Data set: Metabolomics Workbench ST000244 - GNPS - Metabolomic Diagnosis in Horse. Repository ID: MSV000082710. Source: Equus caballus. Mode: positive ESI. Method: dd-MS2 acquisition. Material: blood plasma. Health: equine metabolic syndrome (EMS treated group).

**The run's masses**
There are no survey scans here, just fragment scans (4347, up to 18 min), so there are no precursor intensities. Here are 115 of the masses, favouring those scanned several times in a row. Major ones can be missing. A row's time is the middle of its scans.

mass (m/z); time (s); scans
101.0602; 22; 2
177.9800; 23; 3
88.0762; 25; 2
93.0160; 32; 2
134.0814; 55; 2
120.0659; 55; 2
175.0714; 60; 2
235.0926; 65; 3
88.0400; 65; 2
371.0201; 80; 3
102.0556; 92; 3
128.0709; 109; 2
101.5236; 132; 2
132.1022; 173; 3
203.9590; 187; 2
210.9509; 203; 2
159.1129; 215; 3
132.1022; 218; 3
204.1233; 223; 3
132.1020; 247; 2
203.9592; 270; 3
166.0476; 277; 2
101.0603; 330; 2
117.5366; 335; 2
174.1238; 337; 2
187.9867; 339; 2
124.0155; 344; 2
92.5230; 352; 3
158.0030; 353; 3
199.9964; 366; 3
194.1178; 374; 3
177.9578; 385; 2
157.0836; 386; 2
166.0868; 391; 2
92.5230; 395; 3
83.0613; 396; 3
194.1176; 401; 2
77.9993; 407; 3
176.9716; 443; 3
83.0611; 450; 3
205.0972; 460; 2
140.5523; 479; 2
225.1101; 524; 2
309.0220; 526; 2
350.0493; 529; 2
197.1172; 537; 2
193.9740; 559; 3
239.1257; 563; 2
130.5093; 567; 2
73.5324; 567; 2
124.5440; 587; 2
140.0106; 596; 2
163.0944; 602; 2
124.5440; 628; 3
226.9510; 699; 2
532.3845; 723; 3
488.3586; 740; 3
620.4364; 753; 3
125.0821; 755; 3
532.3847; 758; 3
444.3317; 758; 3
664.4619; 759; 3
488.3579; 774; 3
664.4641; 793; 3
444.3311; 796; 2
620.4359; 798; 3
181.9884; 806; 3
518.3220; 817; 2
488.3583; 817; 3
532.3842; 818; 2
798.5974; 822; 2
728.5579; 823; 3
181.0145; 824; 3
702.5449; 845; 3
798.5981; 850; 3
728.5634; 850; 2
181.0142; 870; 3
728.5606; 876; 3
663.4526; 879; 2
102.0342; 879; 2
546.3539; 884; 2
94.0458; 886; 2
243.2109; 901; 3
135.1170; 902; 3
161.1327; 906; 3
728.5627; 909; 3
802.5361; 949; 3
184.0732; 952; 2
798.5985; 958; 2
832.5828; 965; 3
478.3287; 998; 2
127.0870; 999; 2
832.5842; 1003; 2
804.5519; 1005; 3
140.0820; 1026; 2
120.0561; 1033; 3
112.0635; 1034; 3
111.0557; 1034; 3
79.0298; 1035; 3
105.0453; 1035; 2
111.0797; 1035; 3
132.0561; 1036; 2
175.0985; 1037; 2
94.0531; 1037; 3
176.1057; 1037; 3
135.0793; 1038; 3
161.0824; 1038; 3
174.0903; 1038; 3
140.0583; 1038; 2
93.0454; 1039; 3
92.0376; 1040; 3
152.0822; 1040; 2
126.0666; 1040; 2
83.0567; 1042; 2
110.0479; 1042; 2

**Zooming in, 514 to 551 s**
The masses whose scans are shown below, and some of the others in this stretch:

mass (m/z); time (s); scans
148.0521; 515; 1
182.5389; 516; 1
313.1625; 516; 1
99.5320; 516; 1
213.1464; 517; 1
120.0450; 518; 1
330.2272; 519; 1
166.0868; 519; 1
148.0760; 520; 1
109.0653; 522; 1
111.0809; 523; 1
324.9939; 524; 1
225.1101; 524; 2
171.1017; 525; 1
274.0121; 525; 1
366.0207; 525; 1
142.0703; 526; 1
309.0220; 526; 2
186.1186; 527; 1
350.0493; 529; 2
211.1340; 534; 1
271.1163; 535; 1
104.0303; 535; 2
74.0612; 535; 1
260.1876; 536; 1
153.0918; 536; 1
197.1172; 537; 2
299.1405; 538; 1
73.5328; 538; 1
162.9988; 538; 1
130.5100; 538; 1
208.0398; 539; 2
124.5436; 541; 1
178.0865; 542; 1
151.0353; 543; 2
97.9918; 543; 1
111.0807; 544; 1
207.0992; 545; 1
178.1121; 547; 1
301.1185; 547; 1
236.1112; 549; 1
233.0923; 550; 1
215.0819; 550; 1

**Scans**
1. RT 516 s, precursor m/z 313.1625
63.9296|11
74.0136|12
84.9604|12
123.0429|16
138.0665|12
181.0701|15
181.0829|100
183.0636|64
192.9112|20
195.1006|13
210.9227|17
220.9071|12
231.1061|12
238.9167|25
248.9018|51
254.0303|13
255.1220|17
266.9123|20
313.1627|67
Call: C14H26NaO6+; most likely C14H26O6 as [M+Na]+. No structure assigned. Estimated probability 0.73.
Peaks:
  313.1627 C14H26NaO6+ (precursor)
  195.1006 C9H16NaO3+
  183.0636 C7H12NaO4+
  181.0829 C8H14NaO3+
  181.0701 C6H13O6+
  123.0429 C5H8NaO2+

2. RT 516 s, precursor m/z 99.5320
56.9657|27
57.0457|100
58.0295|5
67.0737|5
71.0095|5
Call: Formula: undetermined. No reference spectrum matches.

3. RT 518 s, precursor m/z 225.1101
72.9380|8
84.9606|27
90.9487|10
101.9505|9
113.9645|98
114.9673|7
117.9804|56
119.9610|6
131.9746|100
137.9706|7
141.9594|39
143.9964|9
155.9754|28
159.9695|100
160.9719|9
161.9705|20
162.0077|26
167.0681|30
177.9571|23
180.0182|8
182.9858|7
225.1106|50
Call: Tentative composition C10H18NaO4+. This spectrum alone may not be enough to confirm it. Much of the strong signal is not assigned to this ion.

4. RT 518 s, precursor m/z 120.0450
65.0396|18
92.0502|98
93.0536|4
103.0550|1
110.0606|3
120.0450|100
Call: C7H7NO2, seen as [M+H-H2O]+; assigned to 2-Aminobenzoic acid, Nc1ccccc1C(=O)O. Estimated probability 0.94.
Candidates for C7H7NO2 [M+H-H2O]+, with the chance of each:
  0.94 2-Aminobenzoic acid, Nc1ccccc1C(=O)O
  0.06 not listed
Peaks:
  120.0450 C7H6NO+ (precursor)
  92.0502 C6H6N+ (loss of CO)
  65.0396 C5H5+ (loss of C2HNO)

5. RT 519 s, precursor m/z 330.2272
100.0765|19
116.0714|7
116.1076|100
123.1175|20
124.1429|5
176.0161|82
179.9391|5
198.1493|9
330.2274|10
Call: Fragments with one fitting formula: 123.1175 C9H15+, 116.0714 C5H10NO2+. Formula: undetermined. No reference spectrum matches.

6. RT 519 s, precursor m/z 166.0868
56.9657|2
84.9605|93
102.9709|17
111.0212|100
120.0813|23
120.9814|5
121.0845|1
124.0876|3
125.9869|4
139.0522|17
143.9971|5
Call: C9H12NO2+; most likely C9H11NO2 as [M+H]+. No structure assigned. Much of the strong signal is not assigned to this ion.

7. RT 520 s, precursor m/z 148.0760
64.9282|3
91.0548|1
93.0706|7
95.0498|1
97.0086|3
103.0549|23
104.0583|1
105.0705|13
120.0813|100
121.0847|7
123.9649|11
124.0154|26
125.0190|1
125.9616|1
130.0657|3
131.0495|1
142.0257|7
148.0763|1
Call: Composition C9H10NO+; not identified further. Estimated probability 1.00.
Candidates for C9H11NO2 [M+H-H2O]+, with the chance of each:
  0.18 Phenylalanine, NC(Cc1ccccc1)C(=O)O
  0.82 not listed
Peaks:
  148.0763 C9H10NO+ (precursor)
  120.0813 C8H10N+ (loss of CO)
  105.0705 C8H9+ (loss of HNCO)
  103.0549 C8H7+ (loss of CH3NO)
  93.0706 C7H9+ (loss of C2HNO)

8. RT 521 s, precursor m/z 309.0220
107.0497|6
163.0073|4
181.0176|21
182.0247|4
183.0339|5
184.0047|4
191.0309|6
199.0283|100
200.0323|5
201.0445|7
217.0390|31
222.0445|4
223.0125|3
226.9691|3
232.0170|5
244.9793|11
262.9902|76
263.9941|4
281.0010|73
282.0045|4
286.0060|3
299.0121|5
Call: Likely calcium adduct ion: CaC11H13N2O4S+. Estimated probability 0.67.

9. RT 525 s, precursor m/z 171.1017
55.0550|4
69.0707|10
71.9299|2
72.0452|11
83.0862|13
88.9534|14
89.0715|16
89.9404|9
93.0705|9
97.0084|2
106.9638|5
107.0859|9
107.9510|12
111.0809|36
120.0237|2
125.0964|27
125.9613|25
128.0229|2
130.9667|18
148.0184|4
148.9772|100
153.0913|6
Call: C9H15O3+; most likely C9H14O3 as [M+H]+. No structure assigned. Much of the strong signal is not assigned to this ion.

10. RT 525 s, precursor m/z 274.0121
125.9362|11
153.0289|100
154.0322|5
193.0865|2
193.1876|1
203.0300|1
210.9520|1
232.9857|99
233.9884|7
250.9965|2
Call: Formula candidates: C11H13ClNOS2+ 0.83. Top candidate: [M+H]+ of C11H12ClNOS2. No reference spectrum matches.

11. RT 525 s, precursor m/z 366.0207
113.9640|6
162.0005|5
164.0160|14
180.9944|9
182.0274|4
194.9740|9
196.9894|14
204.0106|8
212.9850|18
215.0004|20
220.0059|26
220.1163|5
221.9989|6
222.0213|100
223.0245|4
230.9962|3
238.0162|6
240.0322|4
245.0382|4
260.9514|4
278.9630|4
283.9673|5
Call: Likely iron adduct ion: FeC13H16N3O4S+. Estimated probability 0.84.

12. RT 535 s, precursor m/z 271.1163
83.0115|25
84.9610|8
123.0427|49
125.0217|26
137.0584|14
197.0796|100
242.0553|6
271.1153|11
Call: Tentative composition C11H20NaO6+. Estimated probability 0.52.
Peaks:
  271.1153 C11H20NaO6+ (precursor)
  197.0796 C8H14NaO4+ (loss of C3H6O2)
  137.0584 C6H10NaO2+
  125.0217 C4H6NaO3+
  123.0427 C5H8NaO2+
  83.0115 C2H4NaO2+

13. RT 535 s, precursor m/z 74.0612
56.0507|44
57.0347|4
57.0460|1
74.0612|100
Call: Tentative composition C3H8NO+. Estimated probability 0.83.
Candidates for C3H7NO [M+H]+, with the chance of each:
  0.09 2-aminoprop-2-en-1-ol, C=C(N)CO
  0.08 N-Methylacetamide, CNC(C)=O
  0.07 Propanamide, CCC(N)=O
  0.06 Aminoacetone, CC(=O)CN
  0.06 3-aminoprop-2-en-1-ol, NC=CCO
  0.64 not listed
Peaks:
  74.0612 C3H8NO+ (precursor)
  57.0347 C3H5O+ (loss of NH3)
  56.0507 C3H6N+ (loss of H2O)

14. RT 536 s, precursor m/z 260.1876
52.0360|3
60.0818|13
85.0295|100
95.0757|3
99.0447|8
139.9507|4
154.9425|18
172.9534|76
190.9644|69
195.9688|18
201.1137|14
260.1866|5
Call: Losses from the precursor: C3H9N to 201.1137. Fragments with one fitting formula: 85.0295 C4H5O2+, 60.0818 C3H10N+. Formula: undetermined. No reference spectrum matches.

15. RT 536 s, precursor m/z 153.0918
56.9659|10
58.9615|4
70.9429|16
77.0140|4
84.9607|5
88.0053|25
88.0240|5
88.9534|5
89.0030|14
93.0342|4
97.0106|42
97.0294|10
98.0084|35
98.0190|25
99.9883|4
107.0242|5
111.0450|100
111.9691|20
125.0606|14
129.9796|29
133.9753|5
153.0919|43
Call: C9H13O2+; most likely C9H12O2 as [M+H]+. No structure assigned. Much of the strong signal is not assigned to this ion.

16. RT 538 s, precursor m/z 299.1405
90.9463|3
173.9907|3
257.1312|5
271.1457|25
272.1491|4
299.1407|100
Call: Losses from the precursor: CO to 271.1457, C2H2O to 257.1312. Formula candidates: C15H24O4P+ 0.22; C17H19N2O3+ 0.15. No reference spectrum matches.

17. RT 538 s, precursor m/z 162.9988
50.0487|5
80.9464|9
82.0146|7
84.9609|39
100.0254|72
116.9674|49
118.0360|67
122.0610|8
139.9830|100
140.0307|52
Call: Reads as inorganic or metal-containing ion. A better scan would help confirm this. Estimated probability 0.66.

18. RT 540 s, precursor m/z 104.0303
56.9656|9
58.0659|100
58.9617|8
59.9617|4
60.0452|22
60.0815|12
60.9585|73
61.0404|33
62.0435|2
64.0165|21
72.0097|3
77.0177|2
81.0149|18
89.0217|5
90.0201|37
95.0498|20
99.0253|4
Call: Formula: undetermined. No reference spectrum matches.

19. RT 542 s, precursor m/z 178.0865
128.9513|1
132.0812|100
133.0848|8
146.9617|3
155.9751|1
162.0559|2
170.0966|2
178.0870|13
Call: C10H12NO2+; most likely C10H11NO2 as [M+H]+. No structure assigned. Estimated probability 0.97.
Candidates for C10H11NO2 [M+H]+, with the chance of each:
  0.44 1,2,3,4-tetrahydroquinoline-2-carboxylic acid, O=C(O)C1CCc2ccccc2N1
  0.04 1,2,3,4-tetrahydroquinolin-2-yl formate, O=COC1CCc2ccccc2N1
  0.52 not listed
Peaks:
  178.0870 C10H12NO2+ (precursor)
  132.0812 C9H10N+ (loss of CH2O2)

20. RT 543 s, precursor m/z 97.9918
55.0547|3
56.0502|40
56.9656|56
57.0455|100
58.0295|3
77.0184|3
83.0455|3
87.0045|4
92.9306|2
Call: Formula: undetermined. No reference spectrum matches.

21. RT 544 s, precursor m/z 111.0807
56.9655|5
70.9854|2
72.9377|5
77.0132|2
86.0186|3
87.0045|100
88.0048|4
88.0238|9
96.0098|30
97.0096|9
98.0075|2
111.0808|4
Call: Tentative composition C7H11O+. This spectrum alone may not be enough to confirm it. Much of the strong signal is not assigned to this ion.

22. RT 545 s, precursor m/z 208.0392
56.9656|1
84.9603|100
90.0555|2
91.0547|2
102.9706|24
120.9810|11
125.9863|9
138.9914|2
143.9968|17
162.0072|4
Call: Likely calcium adduct ion: CaC7H10N3O2+. Estimated probability 0.80.

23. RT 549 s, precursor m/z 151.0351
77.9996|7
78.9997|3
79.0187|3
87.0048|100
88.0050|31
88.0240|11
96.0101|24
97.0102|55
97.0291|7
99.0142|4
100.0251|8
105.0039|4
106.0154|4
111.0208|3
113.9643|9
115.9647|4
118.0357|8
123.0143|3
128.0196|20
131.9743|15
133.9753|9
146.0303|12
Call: Likely magnesium adduct ion: MgC5H7N2O2+. Estimated probability 0.64.

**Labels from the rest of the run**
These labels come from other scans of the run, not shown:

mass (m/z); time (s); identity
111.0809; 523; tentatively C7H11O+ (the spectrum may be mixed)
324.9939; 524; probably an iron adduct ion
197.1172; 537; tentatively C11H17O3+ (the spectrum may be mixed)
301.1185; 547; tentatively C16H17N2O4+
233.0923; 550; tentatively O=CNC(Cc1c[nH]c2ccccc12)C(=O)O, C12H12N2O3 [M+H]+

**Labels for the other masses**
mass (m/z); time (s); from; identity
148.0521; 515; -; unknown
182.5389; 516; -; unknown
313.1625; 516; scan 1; probably C14H26O6 [M+Na]+
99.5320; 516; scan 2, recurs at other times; unknown (perhaps background, or a peak's tail)
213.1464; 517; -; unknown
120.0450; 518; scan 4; 2-Aminobenzoic acid, C7H7NO2 [M+H-H2O]+
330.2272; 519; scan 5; unknown
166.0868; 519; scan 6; probably C9H11NO2 [M+H]+ (the spectrum may be mixed)
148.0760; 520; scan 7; C9H10NO+
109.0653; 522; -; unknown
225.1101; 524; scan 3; tentatively C10H18NaO4+ (the spectrum may be mixed)
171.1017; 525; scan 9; probably C9H14O3 [M+H]+ (the spectrum may be mixed)
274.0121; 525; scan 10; unknown
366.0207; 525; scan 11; probably an iron adduct ion
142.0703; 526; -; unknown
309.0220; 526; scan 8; probably a calcium adduct ion
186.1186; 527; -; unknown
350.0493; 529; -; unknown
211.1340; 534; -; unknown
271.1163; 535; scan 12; tentatively C11H20NaO6+
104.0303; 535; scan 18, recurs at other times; unknown (perhaps background, or a peak's tail)
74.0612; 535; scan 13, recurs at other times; tentatively C3H8NO+ (perhaps background, or a peak's tail)
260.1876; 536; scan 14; unknown
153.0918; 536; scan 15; probably C9H12O2 [M+H]+ (the spectrum may be mixed)
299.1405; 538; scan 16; unknown
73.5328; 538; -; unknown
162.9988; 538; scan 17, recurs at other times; probably an inorganic or metal-containing ion (perhaps background, or a peak's tail)
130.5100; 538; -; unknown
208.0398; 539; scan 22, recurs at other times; probably a calcium adduct ion (perhaps background, or a peak's tail)
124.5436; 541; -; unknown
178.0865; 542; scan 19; probably C10H11NO2 [M+H]+
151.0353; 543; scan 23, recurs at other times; probably a magnesium adduct ion (perhaps background, or a peak's tail)
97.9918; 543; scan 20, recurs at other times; unknown (perhaps background, or a peak's tail)
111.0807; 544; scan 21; tentatively C7H11O+ (the spectrum may be mixed)
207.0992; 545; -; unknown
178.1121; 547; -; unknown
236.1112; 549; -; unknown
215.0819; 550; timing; probably [M+H-H2O]+ of the molecule that gives 233.0923 (tentatively O=CNC(Cc1c[nH]c2ccccc12)C(=O)O)

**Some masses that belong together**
- At 550 s, 2 masses probably come from one molecule, tentatively O=CNC(Cc1c[nH]c2ccccc12)C(=O)O (C12H12N2O3): 233.0923 [M+H]+ and 215.0819 [M+H-H2O]+.